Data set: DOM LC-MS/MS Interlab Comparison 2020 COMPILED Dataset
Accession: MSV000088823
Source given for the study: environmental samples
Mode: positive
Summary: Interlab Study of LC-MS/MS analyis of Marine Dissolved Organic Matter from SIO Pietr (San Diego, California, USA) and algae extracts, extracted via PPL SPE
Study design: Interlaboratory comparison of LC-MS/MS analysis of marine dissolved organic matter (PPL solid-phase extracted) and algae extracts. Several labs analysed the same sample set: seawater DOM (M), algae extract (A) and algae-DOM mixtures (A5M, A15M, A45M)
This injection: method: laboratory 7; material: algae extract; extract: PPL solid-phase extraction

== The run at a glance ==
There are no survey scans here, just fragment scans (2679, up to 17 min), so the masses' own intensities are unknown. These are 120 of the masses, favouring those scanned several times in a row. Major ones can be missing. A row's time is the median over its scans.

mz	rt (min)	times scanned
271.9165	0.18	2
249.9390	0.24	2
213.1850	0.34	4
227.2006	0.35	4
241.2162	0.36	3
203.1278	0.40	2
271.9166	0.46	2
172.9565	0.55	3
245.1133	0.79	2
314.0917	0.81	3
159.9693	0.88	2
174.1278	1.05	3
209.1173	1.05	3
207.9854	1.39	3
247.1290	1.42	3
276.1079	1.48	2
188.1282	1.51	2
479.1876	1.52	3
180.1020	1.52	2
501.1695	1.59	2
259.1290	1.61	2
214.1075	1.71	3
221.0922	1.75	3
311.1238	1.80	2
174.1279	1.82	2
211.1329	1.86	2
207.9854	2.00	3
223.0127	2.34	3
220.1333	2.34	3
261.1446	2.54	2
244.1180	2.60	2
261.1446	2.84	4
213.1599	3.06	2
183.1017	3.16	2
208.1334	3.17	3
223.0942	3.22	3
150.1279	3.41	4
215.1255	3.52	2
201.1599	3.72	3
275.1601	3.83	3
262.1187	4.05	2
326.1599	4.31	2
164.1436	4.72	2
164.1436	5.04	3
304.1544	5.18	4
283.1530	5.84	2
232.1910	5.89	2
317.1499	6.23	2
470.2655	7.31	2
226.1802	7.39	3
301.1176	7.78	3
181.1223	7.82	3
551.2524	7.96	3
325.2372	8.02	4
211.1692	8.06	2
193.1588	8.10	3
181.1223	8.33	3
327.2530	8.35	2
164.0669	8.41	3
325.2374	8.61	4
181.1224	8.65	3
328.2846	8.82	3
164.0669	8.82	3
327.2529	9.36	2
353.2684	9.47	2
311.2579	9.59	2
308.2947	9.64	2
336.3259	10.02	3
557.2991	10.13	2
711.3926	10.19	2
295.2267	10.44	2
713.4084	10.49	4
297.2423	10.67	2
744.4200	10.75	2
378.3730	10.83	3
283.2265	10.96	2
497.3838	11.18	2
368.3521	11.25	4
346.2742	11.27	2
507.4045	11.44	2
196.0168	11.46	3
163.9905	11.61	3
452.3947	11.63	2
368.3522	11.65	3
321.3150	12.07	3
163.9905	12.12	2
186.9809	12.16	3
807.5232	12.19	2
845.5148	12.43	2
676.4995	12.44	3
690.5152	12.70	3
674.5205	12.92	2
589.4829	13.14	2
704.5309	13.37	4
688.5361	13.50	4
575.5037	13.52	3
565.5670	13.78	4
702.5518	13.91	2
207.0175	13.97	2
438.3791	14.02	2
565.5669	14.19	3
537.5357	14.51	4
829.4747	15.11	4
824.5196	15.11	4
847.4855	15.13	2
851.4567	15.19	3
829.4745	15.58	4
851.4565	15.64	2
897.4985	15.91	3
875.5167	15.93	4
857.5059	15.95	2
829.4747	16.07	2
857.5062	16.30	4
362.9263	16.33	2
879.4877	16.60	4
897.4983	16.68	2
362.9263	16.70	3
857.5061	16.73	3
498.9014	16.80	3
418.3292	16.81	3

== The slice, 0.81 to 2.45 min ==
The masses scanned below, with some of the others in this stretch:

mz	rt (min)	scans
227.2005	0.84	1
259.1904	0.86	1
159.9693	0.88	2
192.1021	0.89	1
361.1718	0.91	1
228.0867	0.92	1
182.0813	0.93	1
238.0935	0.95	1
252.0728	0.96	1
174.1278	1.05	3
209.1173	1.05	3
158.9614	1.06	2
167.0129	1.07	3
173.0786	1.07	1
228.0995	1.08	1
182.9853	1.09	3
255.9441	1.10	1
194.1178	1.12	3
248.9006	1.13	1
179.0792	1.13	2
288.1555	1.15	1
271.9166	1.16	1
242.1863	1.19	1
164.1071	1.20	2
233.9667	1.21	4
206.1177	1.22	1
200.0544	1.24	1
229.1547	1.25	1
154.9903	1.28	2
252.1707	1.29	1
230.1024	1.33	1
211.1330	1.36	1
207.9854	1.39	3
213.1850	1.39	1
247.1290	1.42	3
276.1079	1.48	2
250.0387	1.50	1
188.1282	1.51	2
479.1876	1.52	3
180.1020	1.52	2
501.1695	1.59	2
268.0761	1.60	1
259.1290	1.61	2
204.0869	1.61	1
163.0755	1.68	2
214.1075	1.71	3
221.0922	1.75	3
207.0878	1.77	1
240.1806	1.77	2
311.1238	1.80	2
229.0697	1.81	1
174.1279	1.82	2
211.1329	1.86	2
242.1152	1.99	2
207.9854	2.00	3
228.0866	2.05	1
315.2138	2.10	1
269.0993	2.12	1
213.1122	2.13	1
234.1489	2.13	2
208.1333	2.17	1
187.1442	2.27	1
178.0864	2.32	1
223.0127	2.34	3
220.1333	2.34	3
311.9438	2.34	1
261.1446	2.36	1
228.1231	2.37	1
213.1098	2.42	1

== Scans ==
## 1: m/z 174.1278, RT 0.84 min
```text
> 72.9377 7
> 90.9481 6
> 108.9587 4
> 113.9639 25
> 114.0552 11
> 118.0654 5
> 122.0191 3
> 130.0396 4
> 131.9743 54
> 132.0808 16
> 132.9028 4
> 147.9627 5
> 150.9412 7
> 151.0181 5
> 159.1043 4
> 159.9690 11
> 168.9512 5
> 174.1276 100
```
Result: Ion formula probably C12H16N+. This scan alone may not settle the call.

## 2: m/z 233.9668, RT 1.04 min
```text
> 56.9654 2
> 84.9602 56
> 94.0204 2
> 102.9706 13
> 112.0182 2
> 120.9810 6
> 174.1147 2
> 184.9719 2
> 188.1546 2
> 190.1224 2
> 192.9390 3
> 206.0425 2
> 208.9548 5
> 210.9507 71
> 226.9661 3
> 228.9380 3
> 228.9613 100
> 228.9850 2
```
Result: Likely inorganic or metal-containing ion. Estimated probability 0.80.

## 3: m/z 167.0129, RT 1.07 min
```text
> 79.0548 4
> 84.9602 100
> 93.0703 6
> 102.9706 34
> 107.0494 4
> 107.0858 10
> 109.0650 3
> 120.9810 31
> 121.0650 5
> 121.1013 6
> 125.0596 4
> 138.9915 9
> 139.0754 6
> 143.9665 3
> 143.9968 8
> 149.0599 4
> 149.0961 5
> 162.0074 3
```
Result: Reads as calcium adduct ion (CaC5H7N2O2+). Estimated probability 0.52.

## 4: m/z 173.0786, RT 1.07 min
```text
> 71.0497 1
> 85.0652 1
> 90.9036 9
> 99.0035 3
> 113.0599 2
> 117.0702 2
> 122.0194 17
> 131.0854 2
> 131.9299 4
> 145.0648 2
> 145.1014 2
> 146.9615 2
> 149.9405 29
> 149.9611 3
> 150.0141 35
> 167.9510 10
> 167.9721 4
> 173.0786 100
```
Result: Likely inorganic or metal-containing ion. This scan alone may not settle the call. Estimated probability 0.78.

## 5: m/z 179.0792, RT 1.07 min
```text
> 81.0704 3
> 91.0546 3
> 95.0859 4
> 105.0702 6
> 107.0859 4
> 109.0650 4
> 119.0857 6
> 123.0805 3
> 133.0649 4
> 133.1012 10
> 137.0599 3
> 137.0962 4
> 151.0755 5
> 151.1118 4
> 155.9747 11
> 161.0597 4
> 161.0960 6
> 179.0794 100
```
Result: Composition C7H12N2NaO2+; not identified further. Another ion of the same compound would help confirm this.

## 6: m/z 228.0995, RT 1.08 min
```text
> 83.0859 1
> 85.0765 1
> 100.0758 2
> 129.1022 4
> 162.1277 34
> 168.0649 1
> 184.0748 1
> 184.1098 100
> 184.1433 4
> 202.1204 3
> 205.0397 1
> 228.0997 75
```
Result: Ion formula probably C12H15NNaO2+. Another ion of the same compound would help confirm this. Estimated probability 0.80.
Peak assignments: 228.0997 C12H15NNaO2+ precursor; 184.1098 C11H15NNa+ (loss of CO2)

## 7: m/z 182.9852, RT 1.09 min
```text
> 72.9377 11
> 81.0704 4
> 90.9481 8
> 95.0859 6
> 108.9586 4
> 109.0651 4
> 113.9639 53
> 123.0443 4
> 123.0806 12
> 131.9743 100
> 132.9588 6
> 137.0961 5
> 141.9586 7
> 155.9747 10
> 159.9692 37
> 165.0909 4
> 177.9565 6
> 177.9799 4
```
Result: Reads as iron adduct ion (FeC5H7N2O2+). This scan alone may not settle the call. Estimated probability 0.89.

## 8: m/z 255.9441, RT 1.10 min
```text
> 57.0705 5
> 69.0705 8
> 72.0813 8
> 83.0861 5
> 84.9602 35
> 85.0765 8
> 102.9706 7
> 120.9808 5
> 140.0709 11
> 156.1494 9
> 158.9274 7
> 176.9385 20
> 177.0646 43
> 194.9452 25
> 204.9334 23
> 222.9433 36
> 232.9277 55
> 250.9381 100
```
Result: Likely inorganic or metal-containing ion. Estimated probability 0.80.

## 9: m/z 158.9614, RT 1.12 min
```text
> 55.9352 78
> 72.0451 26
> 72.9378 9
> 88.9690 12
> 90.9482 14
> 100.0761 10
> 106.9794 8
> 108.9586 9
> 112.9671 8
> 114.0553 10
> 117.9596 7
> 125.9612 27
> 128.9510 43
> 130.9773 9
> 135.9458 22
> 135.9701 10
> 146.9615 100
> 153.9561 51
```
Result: Likely salt cluster ion. Estimated probability 0.97.

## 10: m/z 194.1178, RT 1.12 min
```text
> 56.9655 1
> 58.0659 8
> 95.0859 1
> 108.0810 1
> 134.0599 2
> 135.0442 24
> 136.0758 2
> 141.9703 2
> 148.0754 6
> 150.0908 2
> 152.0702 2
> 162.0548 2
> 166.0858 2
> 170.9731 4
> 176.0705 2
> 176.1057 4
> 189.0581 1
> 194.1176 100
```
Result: C11H16NO2+; most likely C11H15NO2 as [M+H]+. No structure assigned. Estimated probability 0.74.
Peak assignments: 194.1176 C11H16NO2+ precursor; 166.0858 C9H12NO2+ (loss of C2H4); 152.0702 C8H10NO2+ (loss of C3H6); 150.0908 C9H12NO+ (loss of C2H4O); 148.0754 C9H10NO+ (loss of C2H6O); 136.0758 C8H10NO+ (loss of C3H6O); 135.0442 C8H7O2+ (loss of C3H9N); 134.0599 C8H8NO+ (loss of C3H8O); 108.0810 C7H10N+ (loss of C4H6O2); 95.0859 C7H11+ (loss of C4H5NO2); 58.0659 C3H8N+

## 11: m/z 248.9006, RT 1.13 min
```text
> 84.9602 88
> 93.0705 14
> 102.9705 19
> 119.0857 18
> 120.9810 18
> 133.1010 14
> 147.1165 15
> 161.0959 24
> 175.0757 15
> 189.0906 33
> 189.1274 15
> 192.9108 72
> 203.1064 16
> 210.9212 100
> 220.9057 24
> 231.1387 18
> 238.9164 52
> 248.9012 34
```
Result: Mass differences fit CO to 220.9057.

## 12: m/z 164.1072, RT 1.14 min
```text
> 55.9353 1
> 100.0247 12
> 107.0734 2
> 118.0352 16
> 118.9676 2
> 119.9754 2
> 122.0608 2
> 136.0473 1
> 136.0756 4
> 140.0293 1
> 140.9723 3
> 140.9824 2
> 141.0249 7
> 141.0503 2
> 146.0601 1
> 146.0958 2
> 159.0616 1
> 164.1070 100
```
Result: Ion formula probably C10H14NO+.

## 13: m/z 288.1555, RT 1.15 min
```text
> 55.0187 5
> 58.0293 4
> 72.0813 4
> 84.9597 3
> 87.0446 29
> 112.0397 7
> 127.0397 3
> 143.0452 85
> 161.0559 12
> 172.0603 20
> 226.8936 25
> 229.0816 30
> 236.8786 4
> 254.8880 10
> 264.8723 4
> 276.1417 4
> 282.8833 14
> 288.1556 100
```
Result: Mass differences fit C3H9N to 229.0816. Fragments with one fitting formula: 143.0452 C5H7N2O3+, 112.0397 C5H6NO2+, 87.0446 C4H7O2+.

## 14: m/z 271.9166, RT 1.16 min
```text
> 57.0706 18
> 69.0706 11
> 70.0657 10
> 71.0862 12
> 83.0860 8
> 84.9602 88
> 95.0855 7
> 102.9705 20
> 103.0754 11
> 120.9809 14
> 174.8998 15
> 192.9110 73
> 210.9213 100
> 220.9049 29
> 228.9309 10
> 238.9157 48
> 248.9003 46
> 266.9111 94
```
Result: Likely inorganic or metal-containing ion. Estimated probability 0.80.

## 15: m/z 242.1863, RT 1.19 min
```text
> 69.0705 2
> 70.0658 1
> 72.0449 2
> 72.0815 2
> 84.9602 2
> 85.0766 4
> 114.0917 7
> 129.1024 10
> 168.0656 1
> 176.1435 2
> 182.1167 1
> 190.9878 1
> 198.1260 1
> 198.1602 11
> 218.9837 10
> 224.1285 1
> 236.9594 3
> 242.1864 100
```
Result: Fragments with one fitting formula: 129.1024 C6H13N2O+, 114.0917 C6H12NO+, 85.0766 C4H9N2+, 72.0815 C4H10N+, 72.0449 C3H6NO+, 70.0658 C4H8N+, 69.0705 C5H9+.

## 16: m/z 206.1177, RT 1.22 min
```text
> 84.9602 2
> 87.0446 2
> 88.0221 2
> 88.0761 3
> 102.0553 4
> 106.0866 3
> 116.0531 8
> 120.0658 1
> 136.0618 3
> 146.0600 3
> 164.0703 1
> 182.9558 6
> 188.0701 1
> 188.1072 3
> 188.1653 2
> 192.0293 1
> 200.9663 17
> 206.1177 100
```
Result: Ion formula probably C12H16NO2+. This scan alone may not settle the call.

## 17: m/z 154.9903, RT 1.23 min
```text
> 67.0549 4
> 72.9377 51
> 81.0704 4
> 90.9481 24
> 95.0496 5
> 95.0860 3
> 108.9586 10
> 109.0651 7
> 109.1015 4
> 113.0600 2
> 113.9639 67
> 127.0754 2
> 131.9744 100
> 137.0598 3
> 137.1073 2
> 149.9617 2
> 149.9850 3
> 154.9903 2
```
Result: Likely inorganic or metal-containing ion. Estimated probability 0.80.

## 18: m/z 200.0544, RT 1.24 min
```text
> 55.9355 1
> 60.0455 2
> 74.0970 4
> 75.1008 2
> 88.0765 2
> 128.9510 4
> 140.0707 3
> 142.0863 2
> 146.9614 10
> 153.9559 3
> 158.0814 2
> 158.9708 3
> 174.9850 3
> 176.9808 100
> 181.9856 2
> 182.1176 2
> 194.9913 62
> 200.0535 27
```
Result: Ion formula probably C7H7N5NaO+. Another ion of the same compound would help confirm this.

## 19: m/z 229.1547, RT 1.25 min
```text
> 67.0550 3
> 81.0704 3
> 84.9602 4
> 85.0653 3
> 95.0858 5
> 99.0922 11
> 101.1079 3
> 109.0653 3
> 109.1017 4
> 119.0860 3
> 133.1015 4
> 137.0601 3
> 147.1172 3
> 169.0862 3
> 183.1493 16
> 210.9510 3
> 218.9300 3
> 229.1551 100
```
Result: Ion formula probably C11H21N2O3+. This spectrum alone may not be enough to confirm it. Estimated probability 0.83.
Peak assignments: 229.1551 C11H21N2O3+ precursor; 183.1493 C10H19N2O+ (loss of CH2O2); 169.0862 C9H13O3+ (loss of C2H8N2); 137.0601 C8H9O2+; 133.1015 C10H13+; 119.0860 C9H11+; 109.1017 C8H13+; 109.0653 C7H9O+; 101.1079 C5H13N2+; 99.0922 C5H11N2+; 95.0858 C7H11+; 85.0653 C5H9O+; 81.0704 C6H9+; 67.0550 C5H7+

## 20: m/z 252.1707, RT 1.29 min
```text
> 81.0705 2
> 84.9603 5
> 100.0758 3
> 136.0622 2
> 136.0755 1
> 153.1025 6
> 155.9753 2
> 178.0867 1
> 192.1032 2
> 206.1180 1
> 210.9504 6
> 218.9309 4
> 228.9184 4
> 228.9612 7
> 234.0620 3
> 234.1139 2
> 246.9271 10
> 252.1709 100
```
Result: Fragments with one fitting formula: 153.1025 C8H13N2O+, 100.0758 C5H10NO+, 81.0705 C6H9+.

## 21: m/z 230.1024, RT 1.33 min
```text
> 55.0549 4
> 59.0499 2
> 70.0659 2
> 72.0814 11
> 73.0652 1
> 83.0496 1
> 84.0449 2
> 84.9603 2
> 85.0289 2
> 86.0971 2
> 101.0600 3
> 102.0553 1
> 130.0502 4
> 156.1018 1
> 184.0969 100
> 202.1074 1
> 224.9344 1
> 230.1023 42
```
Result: Composition C10H16NO5+; not identified further. Estimated probability 1.00.
Peak assignments: 230.1023 C10H16NO5+ precursor; 184.0969 C9H14NO3+ (loss of CH2O2); 130.0502 C5H8NO3+; 72.0814 C4H10N+; 55.0549 C4H7+

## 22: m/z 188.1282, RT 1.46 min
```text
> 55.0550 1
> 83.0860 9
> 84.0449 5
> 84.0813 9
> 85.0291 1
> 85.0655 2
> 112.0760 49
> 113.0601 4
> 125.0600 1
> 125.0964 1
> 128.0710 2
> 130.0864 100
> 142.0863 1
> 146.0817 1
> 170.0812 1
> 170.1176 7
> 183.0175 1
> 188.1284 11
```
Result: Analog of 1-Acetylpiperidine-4-carboxylic acid (CC(=O)N1CCC(C(=O)O)CC1); mass difference +16.0313, +CH4. That gives C9H17NO3 ([M+H]+). Treat the relationship as a lead only.
Peak assignments: 188.1284 C9H18NO3+ precursor; 170.1176 C9H16NO2+ (loss of H2O); 130.0864 C6H12NO2+ (loss of C3H6O); 112.0760 C6H10NO+ (loss of C3H8O2); 85.0655 C5H9O+; 84.0813 C5H10N+; 84.0449 C4H6NO+; 83.0860 C6H11+; 55.0550 C4H7+

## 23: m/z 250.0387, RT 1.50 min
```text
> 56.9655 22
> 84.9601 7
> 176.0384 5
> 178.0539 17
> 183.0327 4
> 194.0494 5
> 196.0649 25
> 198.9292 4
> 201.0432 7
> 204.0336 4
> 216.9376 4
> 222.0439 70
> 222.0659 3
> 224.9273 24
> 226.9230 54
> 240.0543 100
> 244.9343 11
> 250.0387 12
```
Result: Reads as calcium adduct ion (CaC10H12NO4+). Estimated probability 0.94.

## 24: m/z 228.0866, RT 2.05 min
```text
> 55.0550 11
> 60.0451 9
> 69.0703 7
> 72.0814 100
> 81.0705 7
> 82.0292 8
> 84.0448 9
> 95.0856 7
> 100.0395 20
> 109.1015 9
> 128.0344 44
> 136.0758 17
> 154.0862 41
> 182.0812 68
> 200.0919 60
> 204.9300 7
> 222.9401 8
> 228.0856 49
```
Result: Composition C10H14NO5+; not identified further. Estimated probability 1.00.
Peak assignments: 228.0856 C10H14NO5+ precursor; 200.0919 C9H14NO4+ (loss of CO); 182.0812 C9H12NO3+ (loss of CH2O2); 154.0862 C8H12NO2+ (loss of C2H2O3); 136.0758 C8H10NO+ (loss of C2H4O4); 128.0344 C5H6NO3+; 109.1015 C8H13+; 100.0395 C4H6NO2+; 95.0856 C7H11+; 84.0448 C4H6NO+; 82.0292 C4H4NO+; 81.0705 C6H9+; 72.0814 C4H10N+; 69.0703 C5H9+; 60.0451 C2H6NO+; 55.0550 C4H7+

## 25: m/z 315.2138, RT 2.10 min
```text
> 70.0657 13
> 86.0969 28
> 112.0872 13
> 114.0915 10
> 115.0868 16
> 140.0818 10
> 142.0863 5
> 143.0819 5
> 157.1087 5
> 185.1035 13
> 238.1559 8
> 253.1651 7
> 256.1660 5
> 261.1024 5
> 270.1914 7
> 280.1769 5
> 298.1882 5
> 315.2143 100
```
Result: C13H27N6O3+; most likely C13H26N6O3 as [M+H]+. No structure assigned. Estimated probability 0.88. Likely class: Carboxylic acids and derivatives.
Peak assignments: 315.2143 C13H27N6O3+ precursor; 298.1882 C13H24N5O3+ (loss of NH3); 280.1769 C13H22N5O2+ (loss of H2O + NH3); 256.1660 C12H22N3O3+ (loss of CH5N3); 238.1559 C12H20N3O2+ (loss of CH7N3O); 185.1035 C7H13N4O2+; 157.1087 C6H13N4O+; 143.0819 C6H11N2O2+; 142.0863 C7H12NO2+; 140.0818 C6H10N3O+; 115.0868 C5H11N2O+; 114.0915 C6H12NO+; 112.0872 C5H10N3+; 86.0969 C5H12N+; 70.0657 C4H8N+

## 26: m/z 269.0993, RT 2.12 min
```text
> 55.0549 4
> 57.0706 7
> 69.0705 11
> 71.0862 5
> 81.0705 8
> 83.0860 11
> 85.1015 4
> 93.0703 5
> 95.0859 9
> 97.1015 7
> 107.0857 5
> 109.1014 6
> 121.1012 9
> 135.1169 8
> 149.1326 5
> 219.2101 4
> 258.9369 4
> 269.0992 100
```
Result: Tentatively 2,4-Diethyl-thioxanthen-9-one, CCc1cc(CC)c2sc3ccccc3c(=O)c2c1 or a related isomer (C17H16OS, [M+H]+). This spectrum alone may not be enough to confirm it. Estimated probability 0.51.
Structure candidates for C17H16OS [M+H]+, most likely first: 2,4-Diethyl-thioxanthen-9-one, CCc1cc(CC)c2sc3ccccc3c(=O)c2c1, p=0.26; something else, p=0.74
Peak assignments: 269.0992 C17H17OS+ precursor; 121.1012 C9H13+; 107.0857 C8H11+; 95.0859 C7H11+; 93.0703 C7H9+; 83.0860 C6H11+; 81.0705 C6H9+; 71.0862 C5H11+; 69.0705 C5H9+; 57.0706 C4H9+; 55.0549 C4H7+

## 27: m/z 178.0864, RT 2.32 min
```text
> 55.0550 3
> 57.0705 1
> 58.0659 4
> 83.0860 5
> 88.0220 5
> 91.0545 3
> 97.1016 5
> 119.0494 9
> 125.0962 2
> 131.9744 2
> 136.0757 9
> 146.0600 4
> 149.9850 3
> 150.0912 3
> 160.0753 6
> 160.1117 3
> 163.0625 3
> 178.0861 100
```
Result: Composition C10H12NO2+; not identified further. Estimated probability 0.97.
Peak assignments: 178.0861 C10H12NO2+ precursor; 163.0625 C9H9NO2+•; 160.0753 C10H10NO+ (loss of H2O); 150.0912 C9H12NO+ (loss of CO); 146.0600 C9H8NO+ (loss of CH4O); 136.0757 C8H10NO+ (loss of C2H2O); 119.0494 C8H7O+ (loss of C2H5NO); 91.0545 C7H7+ (loss of C3H5NO2); 58.0659 C3H8N+; 57.0705 C4H9+; 55.0550 C4H7+

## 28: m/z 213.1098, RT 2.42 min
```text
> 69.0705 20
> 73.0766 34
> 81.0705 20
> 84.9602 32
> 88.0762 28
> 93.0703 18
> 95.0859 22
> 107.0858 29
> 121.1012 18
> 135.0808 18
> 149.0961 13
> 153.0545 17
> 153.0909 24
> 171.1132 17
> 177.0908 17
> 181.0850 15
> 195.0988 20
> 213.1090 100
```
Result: Mass differences fit H2O to 195.0988, CH4O to 181.0850. Fragments with one fitting formula: 171.1132 C8H15N2O2+, 88.0762 C4H10NO+, 73.0766 C3H9N2+, 69.0705 C5H9+.

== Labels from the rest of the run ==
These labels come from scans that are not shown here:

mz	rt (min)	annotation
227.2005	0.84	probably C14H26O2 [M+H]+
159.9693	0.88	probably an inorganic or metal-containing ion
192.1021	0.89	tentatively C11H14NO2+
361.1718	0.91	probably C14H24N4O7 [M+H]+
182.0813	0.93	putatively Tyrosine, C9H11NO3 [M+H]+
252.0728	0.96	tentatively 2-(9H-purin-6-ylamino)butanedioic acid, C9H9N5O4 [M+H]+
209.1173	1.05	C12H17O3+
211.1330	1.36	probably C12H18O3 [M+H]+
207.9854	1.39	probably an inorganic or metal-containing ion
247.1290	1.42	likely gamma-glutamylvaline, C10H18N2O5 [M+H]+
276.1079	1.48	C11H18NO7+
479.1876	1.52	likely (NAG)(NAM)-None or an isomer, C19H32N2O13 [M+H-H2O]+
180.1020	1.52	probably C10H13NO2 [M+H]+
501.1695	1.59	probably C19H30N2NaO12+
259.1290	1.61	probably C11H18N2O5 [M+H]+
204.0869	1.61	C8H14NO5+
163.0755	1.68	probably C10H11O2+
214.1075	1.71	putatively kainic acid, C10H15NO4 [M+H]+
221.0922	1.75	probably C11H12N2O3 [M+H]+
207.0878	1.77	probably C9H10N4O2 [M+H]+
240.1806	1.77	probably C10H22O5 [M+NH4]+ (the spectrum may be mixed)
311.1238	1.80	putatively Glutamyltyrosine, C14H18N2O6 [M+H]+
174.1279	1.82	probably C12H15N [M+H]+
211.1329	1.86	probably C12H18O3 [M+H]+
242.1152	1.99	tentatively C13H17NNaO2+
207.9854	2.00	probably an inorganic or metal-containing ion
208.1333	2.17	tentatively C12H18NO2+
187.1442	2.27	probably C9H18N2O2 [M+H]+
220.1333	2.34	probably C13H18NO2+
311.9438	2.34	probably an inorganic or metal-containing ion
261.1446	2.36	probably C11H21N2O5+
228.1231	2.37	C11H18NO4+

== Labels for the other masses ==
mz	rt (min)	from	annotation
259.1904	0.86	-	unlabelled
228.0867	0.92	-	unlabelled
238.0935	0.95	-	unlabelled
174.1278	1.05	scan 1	tentatively C12H16N+
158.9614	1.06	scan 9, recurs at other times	probably a salt cluster ion (perhaps background, or a peak's tail)
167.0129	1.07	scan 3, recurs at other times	probably a calcium adduct ion (perhaps background, or a peak's tail)
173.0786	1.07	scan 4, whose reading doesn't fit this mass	unlabelled
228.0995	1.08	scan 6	tentatively C12H15NNaO2+
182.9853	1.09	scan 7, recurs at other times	probably an iron adduct ion (perhaps background, or a peak's tail)
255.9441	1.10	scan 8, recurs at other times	probably an inorganic or metal-containing ion (perhaps background, or a peak's tail)
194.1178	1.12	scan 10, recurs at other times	probably C11H15NO2 [M+H]+ (perhaps background, or a peak's tail)
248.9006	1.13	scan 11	unlabelled
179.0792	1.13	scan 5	probably C7H12N2NaO2+
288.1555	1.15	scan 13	unlabelled
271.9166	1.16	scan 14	probably an inorganic or metal-containing ion
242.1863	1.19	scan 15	unlabelled
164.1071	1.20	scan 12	tentatively C10H14NO+
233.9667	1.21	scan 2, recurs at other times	probably an inorganic or metal-containing ion (perhaps background, or a peak's tail)
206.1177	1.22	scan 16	tentatively C12H16NO2+
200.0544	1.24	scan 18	tentatively C7H7N5NaO+
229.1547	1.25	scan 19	tentatively C11H21N2O3+
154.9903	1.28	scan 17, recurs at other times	probably an inorganic or metal-containing ion (perhaps background, or a peak's tail)
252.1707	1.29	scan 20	unlabelled
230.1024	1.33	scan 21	C10H16NO5+
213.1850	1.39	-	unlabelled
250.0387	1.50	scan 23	probably a calcium adduct ion
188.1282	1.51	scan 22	probably C9H17NO3 [M+H]+
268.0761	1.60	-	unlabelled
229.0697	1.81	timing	probably [M+Na]+ of the molecule that gives 207.0878 (C9H10N4O2)
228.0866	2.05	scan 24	C10H14NO5+
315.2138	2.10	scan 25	probably C13H26N6O3 [M+H]+
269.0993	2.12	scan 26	tentatively 2,4-Diethyl-thioxanthen-9-one or an isomer, C17H16OS [M+H]+, usually a lab contaminant
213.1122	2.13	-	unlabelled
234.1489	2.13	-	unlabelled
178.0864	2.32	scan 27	C10H12NO2+
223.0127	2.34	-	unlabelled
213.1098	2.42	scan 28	unlabelled

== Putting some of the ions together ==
- At 1.77 min, 2 masses probably come from one molecule, C9H10N4O2: 207.0878 [M+H]+ and 229.0697 [M+Na]+.